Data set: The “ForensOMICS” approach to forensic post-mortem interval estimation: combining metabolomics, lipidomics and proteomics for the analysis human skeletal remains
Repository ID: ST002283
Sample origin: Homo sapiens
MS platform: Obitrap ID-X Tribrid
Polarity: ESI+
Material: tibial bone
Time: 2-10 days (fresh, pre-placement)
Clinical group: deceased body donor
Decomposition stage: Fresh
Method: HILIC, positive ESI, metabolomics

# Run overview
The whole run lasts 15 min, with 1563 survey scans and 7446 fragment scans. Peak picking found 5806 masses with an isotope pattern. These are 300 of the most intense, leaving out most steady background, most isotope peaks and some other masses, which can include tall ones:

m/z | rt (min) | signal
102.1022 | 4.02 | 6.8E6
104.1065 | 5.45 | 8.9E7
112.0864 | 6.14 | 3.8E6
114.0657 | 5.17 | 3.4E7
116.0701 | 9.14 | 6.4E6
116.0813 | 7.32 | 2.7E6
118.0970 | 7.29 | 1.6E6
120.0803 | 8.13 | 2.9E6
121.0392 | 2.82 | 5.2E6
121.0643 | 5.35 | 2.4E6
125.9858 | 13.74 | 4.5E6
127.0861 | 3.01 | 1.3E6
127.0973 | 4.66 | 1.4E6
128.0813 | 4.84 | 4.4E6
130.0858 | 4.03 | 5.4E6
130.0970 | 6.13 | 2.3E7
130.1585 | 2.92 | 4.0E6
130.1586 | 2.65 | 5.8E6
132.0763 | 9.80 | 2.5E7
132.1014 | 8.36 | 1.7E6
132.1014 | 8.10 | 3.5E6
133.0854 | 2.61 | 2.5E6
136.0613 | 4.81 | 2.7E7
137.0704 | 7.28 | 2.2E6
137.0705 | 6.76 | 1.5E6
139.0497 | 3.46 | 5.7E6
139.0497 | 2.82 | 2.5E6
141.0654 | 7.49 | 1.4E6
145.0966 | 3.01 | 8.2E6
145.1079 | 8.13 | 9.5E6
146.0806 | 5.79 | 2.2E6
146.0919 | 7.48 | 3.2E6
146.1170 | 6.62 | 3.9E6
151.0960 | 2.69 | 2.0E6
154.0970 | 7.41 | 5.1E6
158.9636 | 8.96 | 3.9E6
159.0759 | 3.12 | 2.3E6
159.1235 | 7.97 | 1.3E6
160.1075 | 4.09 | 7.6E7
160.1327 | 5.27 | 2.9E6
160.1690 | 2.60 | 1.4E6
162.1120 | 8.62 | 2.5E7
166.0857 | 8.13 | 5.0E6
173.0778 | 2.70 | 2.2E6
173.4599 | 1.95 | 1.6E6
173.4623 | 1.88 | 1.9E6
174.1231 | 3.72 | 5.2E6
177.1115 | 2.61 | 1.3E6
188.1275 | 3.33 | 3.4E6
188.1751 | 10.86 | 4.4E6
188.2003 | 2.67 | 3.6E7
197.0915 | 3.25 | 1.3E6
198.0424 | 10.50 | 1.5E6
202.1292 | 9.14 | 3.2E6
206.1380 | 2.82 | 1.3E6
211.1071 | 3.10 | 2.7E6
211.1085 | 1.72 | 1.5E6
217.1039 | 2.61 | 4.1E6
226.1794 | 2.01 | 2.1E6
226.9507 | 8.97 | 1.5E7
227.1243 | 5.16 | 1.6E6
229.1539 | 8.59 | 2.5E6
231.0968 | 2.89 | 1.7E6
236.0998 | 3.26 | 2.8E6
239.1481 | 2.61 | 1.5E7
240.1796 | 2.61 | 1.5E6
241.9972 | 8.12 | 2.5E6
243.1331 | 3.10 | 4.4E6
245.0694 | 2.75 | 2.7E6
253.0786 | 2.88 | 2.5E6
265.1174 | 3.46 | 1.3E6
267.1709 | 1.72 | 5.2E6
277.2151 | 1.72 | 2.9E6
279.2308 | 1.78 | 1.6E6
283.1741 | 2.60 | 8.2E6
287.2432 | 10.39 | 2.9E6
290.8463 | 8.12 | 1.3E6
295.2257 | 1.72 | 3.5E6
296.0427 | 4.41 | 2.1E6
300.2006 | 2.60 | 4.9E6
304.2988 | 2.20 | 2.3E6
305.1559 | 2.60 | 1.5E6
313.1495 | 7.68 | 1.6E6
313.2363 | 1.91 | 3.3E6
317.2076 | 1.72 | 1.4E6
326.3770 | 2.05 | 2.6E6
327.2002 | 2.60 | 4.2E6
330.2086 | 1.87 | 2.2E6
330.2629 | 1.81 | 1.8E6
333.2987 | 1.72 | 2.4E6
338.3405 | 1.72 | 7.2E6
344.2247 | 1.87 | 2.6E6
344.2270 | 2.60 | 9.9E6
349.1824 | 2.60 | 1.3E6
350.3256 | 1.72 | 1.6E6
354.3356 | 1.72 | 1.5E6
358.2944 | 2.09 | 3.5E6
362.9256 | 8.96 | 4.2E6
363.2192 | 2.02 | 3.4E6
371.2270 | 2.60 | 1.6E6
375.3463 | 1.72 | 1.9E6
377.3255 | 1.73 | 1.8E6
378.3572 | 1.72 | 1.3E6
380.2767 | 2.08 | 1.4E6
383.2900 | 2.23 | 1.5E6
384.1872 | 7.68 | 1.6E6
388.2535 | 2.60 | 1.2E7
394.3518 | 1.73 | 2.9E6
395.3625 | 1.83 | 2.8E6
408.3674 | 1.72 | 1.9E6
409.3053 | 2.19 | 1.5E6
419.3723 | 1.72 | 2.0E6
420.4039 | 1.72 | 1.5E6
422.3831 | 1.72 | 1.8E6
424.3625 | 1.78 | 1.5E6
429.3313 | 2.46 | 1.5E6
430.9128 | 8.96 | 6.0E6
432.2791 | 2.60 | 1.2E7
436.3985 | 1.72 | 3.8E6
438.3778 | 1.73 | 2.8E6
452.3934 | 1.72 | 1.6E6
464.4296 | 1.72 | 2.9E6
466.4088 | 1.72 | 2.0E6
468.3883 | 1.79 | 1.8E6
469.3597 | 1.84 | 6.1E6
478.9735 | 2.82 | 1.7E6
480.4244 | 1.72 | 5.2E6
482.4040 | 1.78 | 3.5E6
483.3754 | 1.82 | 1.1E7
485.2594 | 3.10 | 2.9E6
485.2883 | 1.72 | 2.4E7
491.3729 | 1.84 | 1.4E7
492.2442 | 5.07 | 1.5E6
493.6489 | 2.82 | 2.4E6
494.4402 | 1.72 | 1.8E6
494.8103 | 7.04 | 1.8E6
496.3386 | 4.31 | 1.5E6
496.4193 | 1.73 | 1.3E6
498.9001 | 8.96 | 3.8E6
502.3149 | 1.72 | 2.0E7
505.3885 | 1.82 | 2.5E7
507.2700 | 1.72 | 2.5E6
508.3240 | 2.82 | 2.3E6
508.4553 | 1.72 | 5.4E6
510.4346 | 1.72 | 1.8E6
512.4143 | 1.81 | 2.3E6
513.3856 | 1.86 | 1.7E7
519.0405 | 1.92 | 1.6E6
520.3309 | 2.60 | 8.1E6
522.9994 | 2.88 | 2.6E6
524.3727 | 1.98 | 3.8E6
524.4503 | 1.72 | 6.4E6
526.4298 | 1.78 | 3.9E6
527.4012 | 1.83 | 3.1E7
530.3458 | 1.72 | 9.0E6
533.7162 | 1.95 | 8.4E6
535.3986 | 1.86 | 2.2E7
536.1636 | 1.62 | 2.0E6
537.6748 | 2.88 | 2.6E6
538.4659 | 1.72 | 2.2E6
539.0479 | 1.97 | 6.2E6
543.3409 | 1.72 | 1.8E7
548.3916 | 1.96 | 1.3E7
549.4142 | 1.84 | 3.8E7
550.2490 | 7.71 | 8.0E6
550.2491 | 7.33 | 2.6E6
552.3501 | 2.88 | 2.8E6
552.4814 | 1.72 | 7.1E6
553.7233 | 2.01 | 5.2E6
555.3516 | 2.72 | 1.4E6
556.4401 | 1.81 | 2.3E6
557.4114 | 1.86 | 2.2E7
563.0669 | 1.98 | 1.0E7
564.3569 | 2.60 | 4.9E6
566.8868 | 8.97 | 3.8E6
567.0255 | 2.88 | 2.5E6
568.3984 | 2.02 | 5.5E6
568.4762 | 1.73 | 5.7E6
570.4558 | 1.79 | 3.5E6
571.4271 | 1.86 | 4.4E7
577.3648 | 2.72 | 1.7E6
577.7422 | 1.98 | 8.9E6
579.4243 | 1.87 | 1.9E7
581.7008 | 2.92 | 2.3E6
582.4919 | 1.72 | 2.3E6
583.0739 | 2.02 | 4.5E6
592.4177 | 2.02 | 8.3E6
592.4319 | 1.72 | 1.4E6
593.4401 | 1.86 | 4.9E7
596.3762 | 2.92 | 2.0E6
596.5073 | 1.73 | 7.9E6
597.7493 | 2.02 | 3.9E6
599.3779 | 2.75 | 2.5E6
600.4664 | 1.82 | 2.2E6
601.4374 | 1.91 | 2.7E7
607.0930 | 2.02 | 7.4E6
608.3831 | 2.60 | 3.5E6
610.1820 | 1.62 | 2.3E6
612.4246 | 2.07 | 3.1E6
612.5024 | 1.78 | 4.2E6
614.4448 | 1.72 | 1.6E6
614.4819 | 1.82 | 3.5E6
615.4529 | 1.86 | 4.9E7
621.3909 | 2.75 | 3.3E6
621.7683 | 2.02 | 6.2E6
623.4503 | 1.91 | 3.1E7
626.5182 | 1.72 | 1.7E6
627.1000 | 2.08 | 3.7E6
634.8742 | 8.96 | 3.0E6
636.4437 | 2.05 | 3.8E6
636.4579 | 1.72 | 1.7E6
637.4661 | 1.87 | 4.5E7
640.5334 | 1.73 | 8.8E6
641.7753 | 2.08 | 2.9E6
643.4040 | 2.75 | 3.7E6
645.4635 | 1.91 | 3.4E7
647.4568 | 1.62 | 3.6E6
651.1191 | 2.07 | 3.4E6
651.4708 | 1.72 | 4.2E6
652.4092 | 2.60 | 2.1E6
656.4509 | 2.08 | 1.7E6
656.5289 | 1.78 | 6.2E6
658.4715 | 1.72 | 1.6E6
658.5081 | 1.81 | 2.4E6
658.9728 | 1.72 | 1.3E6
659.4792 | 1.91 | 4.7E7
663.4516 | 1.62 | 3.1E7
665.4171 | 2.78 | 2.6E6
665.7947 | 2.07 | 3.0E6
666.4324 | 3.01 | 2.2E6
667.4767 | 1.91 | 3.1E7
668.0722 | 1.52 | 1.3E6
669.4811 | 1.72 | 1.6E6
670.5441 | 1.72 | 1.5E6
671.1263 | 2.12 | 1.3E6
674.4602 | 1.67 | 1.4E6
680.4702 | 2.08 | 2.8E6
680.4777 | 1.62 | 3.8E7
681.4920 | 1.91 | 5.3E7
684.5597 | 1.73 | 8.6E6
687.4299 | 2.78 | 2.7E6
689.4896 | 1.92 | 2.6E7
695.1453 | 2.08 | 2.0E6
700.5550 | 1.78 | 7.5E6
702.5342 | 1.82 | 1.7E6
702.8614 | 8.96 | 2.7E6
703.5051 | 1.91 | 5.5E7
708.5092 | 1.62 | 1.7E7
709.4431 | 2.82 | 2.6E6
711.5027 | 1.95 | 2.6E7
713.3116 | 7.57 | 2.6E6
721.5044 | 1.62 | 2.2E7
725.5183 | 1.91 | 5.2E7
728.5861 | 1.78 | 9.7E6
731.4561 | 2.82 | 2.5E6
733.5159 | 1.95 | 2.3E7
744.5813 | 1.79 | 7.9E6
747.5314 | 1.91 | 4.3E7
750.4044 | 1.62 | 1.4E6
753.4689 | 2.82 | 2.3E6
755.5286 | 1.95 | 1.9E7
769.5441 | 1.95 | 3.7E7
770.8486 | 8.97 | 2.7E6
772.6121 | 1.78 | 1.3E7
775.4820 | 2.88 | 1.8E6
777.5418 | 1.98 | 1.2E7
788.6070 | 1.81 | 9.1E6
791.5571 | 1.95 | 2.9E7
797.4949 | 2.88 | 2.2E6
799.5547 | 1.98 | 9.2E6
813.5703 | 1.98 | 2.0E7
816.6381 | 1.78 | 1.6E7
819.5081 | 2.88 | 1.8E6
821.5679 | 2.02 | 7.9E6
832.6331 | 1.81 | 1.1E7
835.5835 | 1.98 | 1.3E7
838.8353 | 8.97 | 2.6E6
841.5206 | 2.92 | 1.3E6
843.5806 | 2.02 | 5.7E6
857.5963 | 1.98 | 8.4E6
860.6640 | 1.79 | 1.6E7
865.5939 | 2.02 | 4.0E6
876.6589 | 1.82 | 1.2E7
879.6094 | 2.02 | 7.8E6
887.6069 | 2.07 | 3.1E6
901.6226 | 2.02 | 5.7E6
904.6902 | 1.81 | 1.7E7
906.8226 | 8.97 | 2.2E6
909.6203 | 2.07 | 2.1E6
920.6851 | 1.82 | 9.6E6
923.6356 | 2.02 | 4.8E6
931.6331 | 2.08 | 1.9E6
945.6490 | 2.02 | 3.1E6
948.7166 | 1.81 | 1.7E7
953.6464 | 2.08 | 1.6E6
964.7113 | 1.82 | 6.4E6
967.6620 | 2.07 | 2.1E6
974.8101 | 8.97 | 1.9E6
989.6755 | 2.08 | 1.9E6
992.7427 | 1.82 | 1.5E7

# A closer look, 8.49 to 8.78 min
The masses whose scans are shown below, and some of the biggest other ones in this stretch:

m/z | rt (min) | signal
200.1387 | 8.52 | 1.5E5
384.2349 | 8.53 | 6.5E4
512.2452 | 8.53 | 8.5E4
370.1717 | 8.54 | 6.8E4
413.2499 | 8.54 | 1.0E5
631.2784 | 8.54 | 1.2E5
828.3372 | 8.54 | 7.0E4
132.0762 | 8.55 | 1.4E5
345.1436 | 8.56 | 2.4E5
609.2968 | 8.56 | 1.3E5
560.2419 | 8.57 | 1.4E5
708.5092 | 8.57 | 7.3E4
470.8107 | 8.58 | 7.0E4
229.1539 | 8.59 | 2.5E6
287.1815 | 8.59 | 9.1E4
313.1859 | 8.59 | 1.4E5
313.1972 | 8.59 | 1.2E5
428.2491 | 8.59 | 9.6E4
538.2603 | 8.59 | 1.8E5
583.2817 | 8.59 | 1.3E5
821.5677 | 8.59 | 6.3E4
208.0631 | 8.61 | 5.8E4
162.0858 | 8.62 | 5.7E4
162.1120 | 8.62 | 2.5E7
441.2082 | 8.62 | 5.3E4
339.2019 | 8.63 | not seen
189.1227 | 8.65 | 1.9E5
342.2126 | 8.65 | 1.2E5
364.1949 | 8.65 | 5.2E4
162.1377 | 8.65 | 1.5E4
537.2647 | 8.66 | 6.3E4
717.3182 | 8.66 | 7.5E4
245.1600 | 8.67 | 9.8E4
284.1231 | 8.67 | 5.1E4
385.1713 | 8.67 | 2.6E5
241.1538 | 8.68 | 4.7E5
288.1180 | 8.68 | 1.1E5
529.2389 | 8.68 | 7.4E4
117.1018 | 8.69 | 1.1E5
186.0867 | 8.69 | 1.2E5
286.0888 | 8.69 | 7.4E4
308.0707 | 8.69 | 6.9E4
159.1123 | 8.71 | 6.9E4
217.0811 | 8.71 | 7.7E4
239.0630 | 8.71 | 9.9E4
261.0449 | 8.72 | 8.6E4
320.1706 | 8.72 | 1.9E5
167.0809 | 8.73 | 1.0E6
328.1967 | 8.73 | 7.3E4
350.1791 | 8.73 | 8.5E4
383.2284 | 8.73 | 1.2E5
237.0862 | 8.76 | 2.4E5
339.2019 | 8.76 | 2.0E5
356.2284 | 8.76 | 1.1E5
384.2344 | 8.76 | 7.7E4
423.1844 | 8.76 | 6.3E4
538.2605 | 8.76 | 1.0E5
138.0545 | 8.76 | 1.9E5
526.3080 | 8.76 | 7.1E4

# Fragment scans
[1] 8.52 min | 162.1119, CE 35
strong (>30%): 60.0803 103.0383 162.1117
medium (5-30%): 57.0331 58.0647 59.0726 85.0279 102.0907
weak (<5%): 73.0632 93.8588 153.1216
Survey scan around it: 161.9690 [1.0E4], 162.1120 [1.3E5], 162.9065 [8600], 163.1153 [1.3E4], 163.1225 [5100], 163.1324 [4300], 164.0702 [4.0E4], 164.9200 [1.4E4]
The ion is C7H16NO3+. (p = 1.00). Likely class: Organonitrogen compounds.
Fragment ions:
- m/z 162.1117 C7H16NO3+ precursor
- m/z 103.0383 C4H7O3+ loss of C3H9N
- m/z 102.0907 C5H12NO+ loss of C2H4O2
- m/z 85.0279 C4H5O2+
- m/z 60.0803 C3H10N+
- m/z 58.0647 C3H8N+
- m/z 57.0331 C3H5O+

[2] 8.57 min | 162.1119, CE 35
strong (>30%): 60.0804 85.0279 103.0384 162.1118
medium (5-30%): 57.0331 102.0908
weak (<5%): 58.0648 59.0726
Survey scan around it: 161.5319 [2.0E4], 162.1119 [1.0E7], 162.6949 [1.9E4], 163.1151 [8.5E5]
The ion is C7H16NO3+. (p = 1.00). Likely class: Organonitrogen compounds.
Fragment ions:
- m/z 162.1118 C7H16NO3+ precursor
- m/z 103.0384 C4H7O3+ loss of C3H9N
- m/z 102.0908 C5H12NO+ loss of C2H4O2
- m/z 85.0279 C4H5O2+
- m/z 60.0804 C3H10N+
- m/z 58.0648 C3H8N+
- m/z 57.0331 C3H5O+

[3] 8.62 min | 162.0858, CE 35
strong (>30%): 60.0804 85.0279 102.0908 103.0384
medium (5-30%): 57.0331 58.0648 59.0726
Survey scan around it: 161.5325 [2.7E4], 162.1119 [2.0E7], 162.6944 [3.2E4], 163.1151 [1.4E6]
No confident formula. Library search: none. The spectrum may be mixed.

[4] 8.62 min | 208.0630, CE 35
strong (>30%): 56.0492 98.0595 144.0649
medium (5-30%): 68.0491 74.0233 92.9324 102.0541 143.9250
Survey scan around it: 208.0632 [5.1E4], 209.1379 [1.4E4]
Tentatively N-Acetylmethionine sulfoxide, CC(=O)NC(CCS(C)=O)C(=O)O (C7H13NO4S, [M+H]+). (p = 0.56). Likely class: Carboxylic acids and derivatives.
Chance of each structure for C7H13NO4S [M+H]+:
- N-Acetylmethionine sulfoxide, CC(=O)NC(CCS(C)=O)C(=O)O: 0.56
- other: 0.44
Fragment ions:
- m/z 144.0649 C6H10NO3+ loss of CH4OS
- m/z 102.0541 C4H8NO2+
- m/z 98.0595 C5H8NO+
- m/z 74.0233 C2H4NO2+
- m/z 68.0491 C4H6N+
- m/z 56.0492 C3H6N+

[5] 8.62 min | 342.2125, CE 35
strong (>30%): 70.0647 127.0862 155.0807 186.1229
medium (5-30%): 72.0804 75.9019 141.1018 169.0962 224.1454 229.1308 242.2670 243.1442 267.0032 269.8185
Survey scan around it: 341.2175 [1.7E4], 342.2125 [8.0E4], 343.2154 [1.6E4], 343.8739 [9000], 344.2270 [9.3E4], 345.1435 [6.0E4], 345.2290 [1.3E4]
C15H28N5O4+; most likely C15H27N5O4 as [M+H]+. No structure assigned. (p = 0.96). Likely class: Polypeptides.
Fragment ions:
- m/z 243.1442 C10H19N4O3+ loss of C5H9NO
- m/z 229.1308 C12H15N5+•
- m/z 186.1229 C8H16N3O2+
- m/z 169.0962 C8H13N2O2+
- m/z 155.0807 C7H11N2O2+
- m/z 141.1018 C7H13N2O+
- m/z 127.0862 C6H11N2O+
- m/z 72.0804 C4H10N+
- m/z 70.0647 C4H8N+

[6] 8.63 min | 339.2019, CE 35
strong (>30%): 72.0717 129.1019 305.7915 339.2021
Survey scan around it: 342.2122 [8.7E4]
The ion is C16H27N4O4+. A better scan would help confirm this.

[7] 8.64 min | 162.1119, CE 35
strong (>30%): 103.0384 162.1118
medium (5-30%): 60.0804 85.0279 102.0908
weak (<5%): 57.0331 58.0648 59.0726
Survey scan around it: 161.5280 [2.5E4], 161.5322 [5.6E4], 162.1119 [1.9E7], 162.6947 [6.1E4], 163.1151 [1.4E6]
The ion is C7H16NO3+. (p = 1.00). Likely class: Organonitrogen compounds.
Fragment ions:
- m/z 162.1118 C7H16NO3+ precursor
- m/z 103.0384 C4H7O3+ loss of C3H9N
- m/z 102.0908 C5H12NO+ loss of C2H4O2
- m/z 85.0279 C4H5O2+
- m/z 60.0804 C3H10N+
- m/z 58.0648 C3H8N+
- m/z 57.0331 C3H5O+

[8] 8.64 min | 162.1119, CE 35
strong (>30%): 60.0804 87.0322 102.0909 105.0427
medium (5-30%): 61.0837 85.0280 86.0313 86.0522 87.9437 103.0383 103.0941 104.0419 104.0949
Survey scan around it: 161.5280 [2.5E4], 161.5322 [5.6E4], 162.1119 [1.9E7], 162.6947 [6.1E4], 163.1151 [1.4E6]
The ion is C7H16NO3+.

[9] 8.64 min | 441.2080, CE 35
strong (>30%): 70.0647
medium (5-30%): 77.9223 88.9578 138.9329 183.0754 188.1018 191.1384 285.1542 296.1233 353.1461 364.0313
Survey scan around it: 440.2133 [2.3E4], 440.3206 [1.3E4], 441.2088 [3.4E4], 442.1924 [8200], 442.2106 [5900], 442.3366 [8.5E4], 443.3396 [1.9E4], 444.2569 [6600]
Ion formula probably C18H29N6O7+. Another ion of the same compound would help confirm this. (p = 0.74).
Fragment ions:
- m/z 296.1233 C13H18N3O5+
- m/z 285.1542 C12H21N4O4+
- m/z 191.1384 C8H19N2O3+
- m/z 188.1018 C7H14N3O3+
- m/z 183.0754 C8H11N2O3+
- m/z 70.0647 C4H8N+

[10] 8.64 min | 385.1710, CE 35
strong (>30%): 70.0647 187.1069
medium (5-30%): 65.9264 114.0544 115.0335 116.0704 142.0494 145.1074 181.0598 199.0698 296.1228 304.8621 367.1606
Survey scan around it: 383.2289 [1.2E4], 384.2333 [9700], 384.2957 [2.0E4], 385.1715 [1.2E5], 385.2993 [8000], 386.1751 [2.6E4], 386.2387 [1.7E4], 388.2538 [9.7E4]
Neutral losses: H2O to 367.1606. Candidate ion formulas, none certain: C16H25N4O7+, score 0.52. Top candidate: [M+H]+ of C16H24N4O7. If C16H25N4O7+: assigned ions: 367.1606 C16H23N4O6+, 296.1228 C13H18N3O5+, 199.0698 C8H11N2O4+, 187.1069 C8H15N2O3+, 181.0598 C8H9N2O3+, 145.1074 C5H13N4O+, 142.0494 C6H8NO3+, 116.0704 C5H10NO2+, 114.0544 C5H8NO2+, 70.0647 C4H8N+. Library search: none.

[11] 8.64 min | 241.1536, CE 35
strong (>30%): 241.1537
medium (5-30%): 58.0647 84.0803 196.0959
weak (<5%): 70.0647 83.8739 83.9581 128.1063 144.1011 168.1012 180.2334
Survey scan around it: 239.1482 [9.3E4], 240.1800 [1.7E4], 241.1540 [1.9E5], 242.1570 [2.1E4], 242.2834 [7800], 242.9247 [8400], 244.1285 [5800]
The ion is C12H21N2O3+. (p = 1.00). Likely class: Carboxylic acids and derivatives.
Fragment ions:
- m/z 241.1537 C12H21N2O3+ precursor
- m/z 196.0959 C10H14NO3+ loss of C2H7N
- m/z 168.1012 C9H14NO2+ loss of C3H7NO
- m/z 144.1011 C7H14NO2+ loss of C5H7NO
- m/z 128.1063 C7H14NO+
- m/z 84.0803 C5H10N+
- m/z 70.0647 C4H8N+
- m/z 58.0647 C3H8N+

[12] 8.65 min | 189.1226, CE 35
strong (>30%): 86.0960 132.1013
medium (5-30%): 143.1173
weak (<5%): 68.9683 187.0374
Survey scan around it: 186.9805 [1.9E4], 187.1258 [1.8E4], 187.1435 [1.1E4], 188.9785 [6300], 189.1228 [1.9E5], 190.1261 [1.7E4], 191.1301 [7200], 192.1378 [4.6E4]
C8H17N2O3+; most likely C8H16N2O3 as [M+H]+. No structure assigned. (p = 0.98). Likely class: Carboxylic acids and derivatives.
Chance of each structure for C8H16N2O3 [M+H]+:
- Gly-Ile, CCC(C)C(NC(=O)CN)C(=O)O: 0.16
- Gly-Leu, CC(C)CC(NC(=O)CN)C(=O)O: 0.12
- other: 0.72
Fragment ions:
- m/z 143.1173 C7H15N2O+ loss of CH2O2
- m/z 132.1013 C6H14NO2+ loss of C2H3NO
- m/z 86.0960 C5H12N+

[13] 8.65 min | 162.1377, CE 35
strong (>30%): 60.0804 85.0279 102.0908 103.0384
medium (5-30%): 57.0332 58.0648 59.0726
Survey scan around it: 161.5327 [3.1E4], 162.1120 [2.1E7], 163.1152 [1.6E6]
No confident formula. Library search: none. The spectrum may be mixed.

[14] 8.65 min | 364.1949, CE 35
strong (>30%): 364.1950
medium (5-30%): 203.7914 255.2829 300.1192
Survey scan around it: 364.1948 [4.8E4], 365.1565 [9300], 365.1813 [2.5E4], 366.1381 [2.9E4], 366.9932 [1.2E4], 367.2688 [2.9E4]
The ion is C15H27N5NaO4+. Another ion of the same compound would help confirm this.

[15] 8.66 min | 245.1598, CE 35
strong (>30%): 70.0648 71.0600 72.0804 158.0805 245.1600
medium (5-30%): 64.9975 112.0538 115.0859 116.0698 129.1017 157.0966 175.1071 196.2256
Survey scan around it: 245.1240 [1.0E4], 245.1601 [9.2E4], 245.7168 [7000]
C10H21N4O3+; most likely C10H20N4O3 as [M+H]+. No structure assigned. (p = 0.93). Likely class: Carboxylic acids and derivatives.
Chance of each structure for C10H20N4O3 [M+H]+:
- CN=C(NC)NCCCC(NC(C)=O)C(=O)O (in silico): 0.22
- other: 0.78
Fragment ions:
- m/z 245.1600 C10H21N4O3+ precursor
- m/z 175.1071 C7H15N2O3+ loss of C3H6N2
- m/z 158.0805 C7H12NO3+ loss of C3H9N3
- m/z 157.0966 C7H13N2O2+ loss of C3H8N2O
- m/z 129.1017 C6H13N2O+
- m/z 116.0698 C5H10NO2+
- m/z 115.0859 C5H11N2O+
- m/z 72.0804 C4H10N+
- m/z 71.0600 C3H7N2+
- m/z 70.0648 C4H8N+

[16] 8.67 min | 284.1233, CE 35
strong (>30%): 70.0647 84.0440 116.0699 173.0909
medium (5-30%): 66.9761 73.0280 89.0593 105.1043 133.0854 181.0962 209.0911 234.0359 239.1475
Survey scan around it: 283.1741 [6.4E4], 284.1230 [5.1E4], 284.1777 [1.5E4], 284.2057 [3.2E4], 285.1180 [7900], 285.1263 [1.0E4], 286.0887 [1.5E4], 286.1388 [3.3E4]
[M+H]+ of C12H17N3O5; a weak lead is O=C1CCC(C(=O)NCC(=O)N2CCCC2C(=O)O)N1 or something close to it. (p = 0.58).
Fragment ions:
- m/z 209.0911 C10H13N2O3+ loss of C2H5NO2
- m/z 181.0962 C9H13N2O2+
- m/z 173.0909 C7H13N2O3+
- m/z 133.0854 C6H13O3+
- m/z 116.0699 C5H10NO2+
- m/z 89.0593 C4H9O2+
- m/z 84.0440 C4H6NO+
- m/z 73.0280 C3H5O2+
- m/z 70.0647 C4H8N+

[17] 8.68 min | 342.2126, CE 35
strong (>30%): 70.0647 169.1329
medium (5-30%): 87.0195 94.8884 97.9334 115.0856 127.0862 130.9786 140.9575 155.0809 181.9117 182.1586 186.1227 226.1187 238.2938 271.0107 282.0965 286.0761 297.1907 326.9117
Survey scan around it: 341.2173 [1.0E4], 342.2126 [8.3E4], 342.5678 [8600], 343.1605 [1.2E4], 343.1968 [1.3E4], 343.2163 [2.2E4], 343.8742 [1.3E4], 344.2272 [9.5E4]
C15H28N5O4+; most likely C15H27N5O4 as [M+H]+. No structure assigned. A better scan would help confirm this. (p = 0.91).
Fragment ions:
- m/z 297.1907 C14H25N4O3+ loss of CH3NO
- m/z 226.1187 C12H18O4+•
- m/z 186.1227 C8H16N3O2+
- m/z 169.1329 C9H17N2O+
- m/z 155.0809 C7H11N2O2+
- m/z 127.0862 C6H11N2O+
- m/z 115.0856 C5H11N2O+
- m/z 70.0647 C4H8N+

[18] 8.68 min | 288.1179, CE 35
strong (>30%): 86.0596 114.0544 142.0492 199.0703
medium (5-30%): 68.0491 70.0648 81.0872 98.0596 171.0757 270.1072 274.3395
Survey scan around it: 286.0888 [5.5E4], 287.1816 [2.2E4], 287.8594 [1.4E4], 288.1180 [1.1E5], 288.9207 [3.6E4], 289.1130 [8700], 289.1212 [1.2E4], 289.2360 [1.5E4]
C11H18N3O6+; most likely C11H17N3O6 as [M+H]+. No structure assigned. (p = 0.82). Likely class: Carboxylic acids and derivatives.
Fragment ions:
- m/z 270.1072 C11H16N3O5+ loss of H2O
- m/z 199.0703 C8H11N2O4+ loss of C3H7NO2
- m/z 171.0757 C7H11N2O3+
- m/z 142.0492 C6H8NO3+
- m/z 114.0544 C5H8NO2+
- m/z 98.0596 C5H8NO+
- m/z 86.0596 C4H8NO+
- m/z 70.0648 C4H8N+
- m/z 68.0491 C4H6N+

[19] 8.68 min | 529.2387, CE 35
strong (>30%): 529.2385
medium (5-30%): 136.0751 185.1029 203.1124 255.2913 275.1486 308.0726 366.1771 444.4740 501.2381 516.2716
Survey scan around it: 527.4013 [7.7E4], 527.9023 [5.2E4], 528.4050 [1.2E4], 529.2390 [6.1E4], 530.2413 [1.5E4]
Candidate ion formulas, none certain: C23H38N4O8P+, score 0.32. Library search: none.

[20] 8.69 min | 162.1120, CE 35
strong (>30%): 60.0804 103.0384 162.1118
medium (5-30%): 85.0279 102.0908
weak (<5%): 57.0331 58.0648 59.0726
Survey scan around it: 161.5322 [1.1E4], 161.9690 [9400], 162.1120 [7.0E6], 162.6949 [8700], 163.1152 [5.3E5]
The ion is C7H16NO3+. (p = 1.00). Likely class: Organonitrogen compounds.
Fragment ions:
- m/z 162.1118 C7H16NO3+ precursor
- m/z 103.0384 C4H7O3+ loss of C3H9N
- m/z 102.0908 C5H12NO+ loss of C2H4O2
- m/z 85.0279 C4H5O2+
- m/z 60.0804 C3H10N+
- m/z 58.0648 C3H8N+
- m/z 57.0331 C3H5O+

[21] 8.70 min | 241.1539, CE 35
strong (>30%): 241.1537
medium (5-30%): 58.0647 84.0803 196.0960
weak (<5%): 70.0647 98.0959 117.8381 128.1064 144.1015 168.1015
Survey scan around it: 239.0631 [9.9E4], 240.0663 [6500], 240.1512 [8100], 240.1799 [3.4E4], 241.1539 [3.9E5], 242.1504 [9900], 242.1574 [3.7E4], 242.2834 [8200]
The ion is C12H21N2O3+. (p = 1.00). Likely class: Carboxylic acids and derivatives.
Fragment ions:
- m/z 241.1537 C12H21N2O3+ precursor
- m/z 196.0960 C10H14NO3+ loss of C2H7N
- m/z 168.1015 C9H14NO2+ loss of C3H7NO
- m/z 144.1015 C7H14NO2+ loss of C5H7NO
- m/z 128.1064 C7H14NO+
- m/z 98.0959 C6H12N+
- m/z 84.0803 C5H10N+
- m/z 70.0647 C4H8N+
- m/z 58.0647 C3H8N+

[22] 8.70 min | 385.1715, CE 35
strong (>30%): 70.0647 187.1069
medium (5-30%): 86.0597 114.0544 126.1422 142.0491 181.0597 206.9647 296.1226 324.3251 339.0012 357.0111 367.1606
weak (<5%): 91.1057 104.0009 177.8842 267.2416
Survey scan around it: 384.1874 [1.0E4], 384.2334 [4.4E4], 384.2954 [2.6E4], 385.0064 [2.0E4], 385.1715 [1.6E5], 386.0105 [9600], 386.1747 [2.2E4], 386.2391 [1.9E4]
Neutral losses: H2O to 367.1606. Candidate ion formulas, none certain: C16H25N4O7+, score 0.13. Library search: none.

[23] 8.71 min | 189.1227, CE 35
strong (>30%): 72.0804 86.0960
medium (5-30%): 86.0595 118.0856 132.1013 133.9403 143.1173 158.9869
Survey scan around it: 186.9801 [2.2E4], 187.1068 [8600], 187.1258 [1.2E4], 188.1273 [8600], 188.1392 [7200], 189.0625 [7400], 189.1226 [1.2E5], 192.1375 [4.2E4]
C8H17N2O3+; most likely C8H16N2O3 as [M+H]+. No structure assigned. (p = 0.92). Likely class: Carboxylic acids and derivatives.
Chance of each structure for C8H16N2O3 [M+H]+:
- Gly-Ile, CCC(C)C(NC(=O)CN)C(=O)O: 0.15
- Gly-Leu, CC(C)CC(NC(=O)CN)C(=O)O: 0.12
- other: 0.73
Fragment ions:
- m/z 143.1173 C7H15N2O+ loss of CH2O2
- m/z 132.1013 C6H14NO2+ loss of C2H3NO
- m/z 118.0856 C5H12NO2+ loss of C3H5NO
- m/z 86.0960 C5H12N+
- m/z 86.0595 C4H8NO+
- m/z 72.0804 C4H10N+

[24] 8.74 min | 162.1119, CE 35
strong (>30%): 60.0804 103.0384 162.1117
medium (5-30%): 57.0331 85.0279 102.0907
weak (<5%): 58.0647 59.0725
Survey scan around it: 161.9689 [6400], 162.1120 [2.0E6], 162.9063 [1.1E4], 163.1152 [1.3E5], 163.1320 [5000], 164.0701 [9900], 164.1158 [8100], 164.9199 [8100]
The ion is C7H16NO3+. (p = 1.00). Likely class: Organonitrogen compounds.
Fragment ions:
- m/z 162.1117 C7H16NO3+ precursor
- m/z 103.0384 C4H7O3+ loss of C3H9N
- m/z 102.0907 C5H12NO+ loss of C2H4O2
- m/z 85.0279 C4H5O2+
- m/z 60.0804 C3H10N+
- m/z 58.0647 C3H8N+
- m/z 57.0331 C3H5O+

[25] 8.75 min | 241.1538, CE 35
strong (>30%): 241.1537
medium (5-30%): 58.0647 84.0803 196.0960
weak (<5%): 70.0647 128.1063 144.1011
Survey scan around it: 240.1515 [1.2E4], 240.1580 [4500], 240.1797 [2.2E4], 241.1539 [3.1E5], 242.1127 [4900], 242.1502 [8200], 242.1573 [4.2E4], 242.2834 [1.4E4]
The ion is C12H21N2O3+. (p = 1.00). Likely class: Carboxylic acids and derivatives.
Fragment ions:
- m/z 241.1537 C12H21N2O3+ precursor
- m/z 196.0960 C10H14NO3+ loss of C2H7N
- m/z 144.1011 C7H14NO2+ loss of C5H7NO
- m/z 128.1063 C7H14NO+
- m/z 84.0803 C5H10N+
- m/z 70.0647 C4H8N+
- m/z 58.0647 C3H8N+

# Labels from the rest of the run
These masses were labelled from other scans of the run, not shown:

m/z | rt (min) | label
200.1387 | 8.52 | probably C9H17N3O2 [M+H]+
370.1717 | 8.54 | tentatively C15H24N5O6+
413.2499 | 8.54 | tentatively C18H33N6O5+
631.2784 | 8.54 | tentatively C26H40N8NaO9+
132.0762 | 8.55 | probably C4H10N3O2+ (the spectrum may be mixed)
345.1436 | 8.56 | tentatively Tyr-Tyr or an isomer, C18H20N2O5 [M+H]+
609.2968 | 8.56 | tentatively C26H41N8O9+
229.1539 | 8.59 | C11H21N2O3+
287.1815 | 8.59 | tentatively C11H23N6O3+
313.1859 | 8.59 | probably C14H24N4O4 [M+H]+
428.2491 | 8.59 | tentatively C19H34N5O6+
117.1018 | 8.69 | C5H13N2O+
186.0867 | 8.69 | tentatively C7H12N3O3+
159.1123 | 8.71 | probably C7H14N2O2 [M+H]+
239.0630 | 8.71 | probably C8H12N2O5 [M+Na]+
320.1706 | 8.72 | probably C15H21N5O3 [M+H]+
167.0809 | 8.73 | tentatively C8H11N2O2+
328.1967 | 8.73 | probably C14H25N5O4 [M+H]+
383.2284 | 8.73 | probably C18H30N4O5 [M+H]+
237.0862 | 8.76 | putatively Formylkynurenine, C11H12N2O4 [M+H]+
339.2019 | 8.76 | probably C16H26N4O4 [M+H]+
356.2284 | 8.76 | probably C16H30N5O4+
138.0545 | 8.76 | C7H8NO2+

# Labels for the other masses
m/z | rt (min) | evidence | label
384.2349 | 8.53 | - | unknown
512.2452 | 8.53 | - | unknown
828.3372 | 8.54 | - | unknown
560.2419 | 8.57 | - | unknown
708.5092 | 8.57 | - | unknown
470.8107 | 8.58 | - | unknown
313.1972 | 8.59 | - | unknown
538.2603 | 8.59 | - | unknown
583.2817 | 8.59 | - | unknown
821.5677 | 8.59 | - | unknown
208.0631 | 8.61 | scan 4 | tentatively N-Acetylmethionine sulfoxide, C7H13NO4S [M+H]+
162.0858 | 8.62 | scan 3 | unknown
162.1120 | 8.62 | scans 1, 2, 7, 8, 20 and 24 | C7H16NO3+
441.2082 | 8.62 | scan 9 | tentatively C18H29N6O7+
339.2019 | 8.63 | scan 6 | probably C16H27N4O4+ (not in the survey scan, so doubtful)
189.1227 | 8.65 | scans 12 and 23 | probably C8H16N2O3 [M+H]+
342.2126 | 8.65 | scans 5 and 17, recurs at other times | probably C15H27N5O4 [M+H]+ (perhaps background, or a peak's tail)
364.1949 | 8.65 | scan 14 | probably C15H27N5NaO4+
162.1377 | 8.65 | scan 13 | unknown
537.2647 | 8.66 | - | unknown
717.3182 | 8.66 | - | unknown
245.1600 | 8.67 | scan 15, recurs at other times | probably C10H20N4O3 [M+H]+ (perhaps background, or a peak's tail)
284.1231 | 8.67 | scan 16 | tentatively O=C1CCC(C(=O)NCC(=O)N2CCCC2C(=O)O)N1 or an isomer, C12H17N3O5 [M+H]+
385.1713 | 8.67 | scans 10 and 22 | unknown
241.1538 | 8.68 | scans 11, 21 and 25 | C12H21N2O3+
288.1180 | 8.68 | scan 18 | probably C11H17N3O6 [M+H]+
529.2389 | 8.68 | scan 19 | unknown
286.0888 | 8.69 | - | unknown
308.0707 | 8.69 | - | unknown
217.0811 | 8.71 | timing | probably [M+H]+ of the molecule that gives 239.0630 (C8H12N2O5)
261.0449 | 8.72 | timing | probably [M+2Na-H]+ of the molecule that gives 239.0630 (C8H12N2O5)
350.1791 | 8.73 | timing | probably [M+Na]+ of the molecule that gives 328.1967 (C14H25N5O4)
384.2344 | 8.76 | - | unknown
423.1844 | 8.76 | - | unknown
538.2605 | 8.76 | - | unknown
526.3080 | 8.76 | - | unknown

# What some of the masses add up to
- At 8.71 min, 3 masses probably come from one molecule, C8H12N2O5: 239.0630 [M+Na]+, 217.0811 [M+H]+ and 261.0449 [M+2Na-H]+.
- At 8.73 min, 2 masses probably come from one molecule, C14H25N5O4: 328.1967 [M+H]+ and 350.1791 [M+Na]+.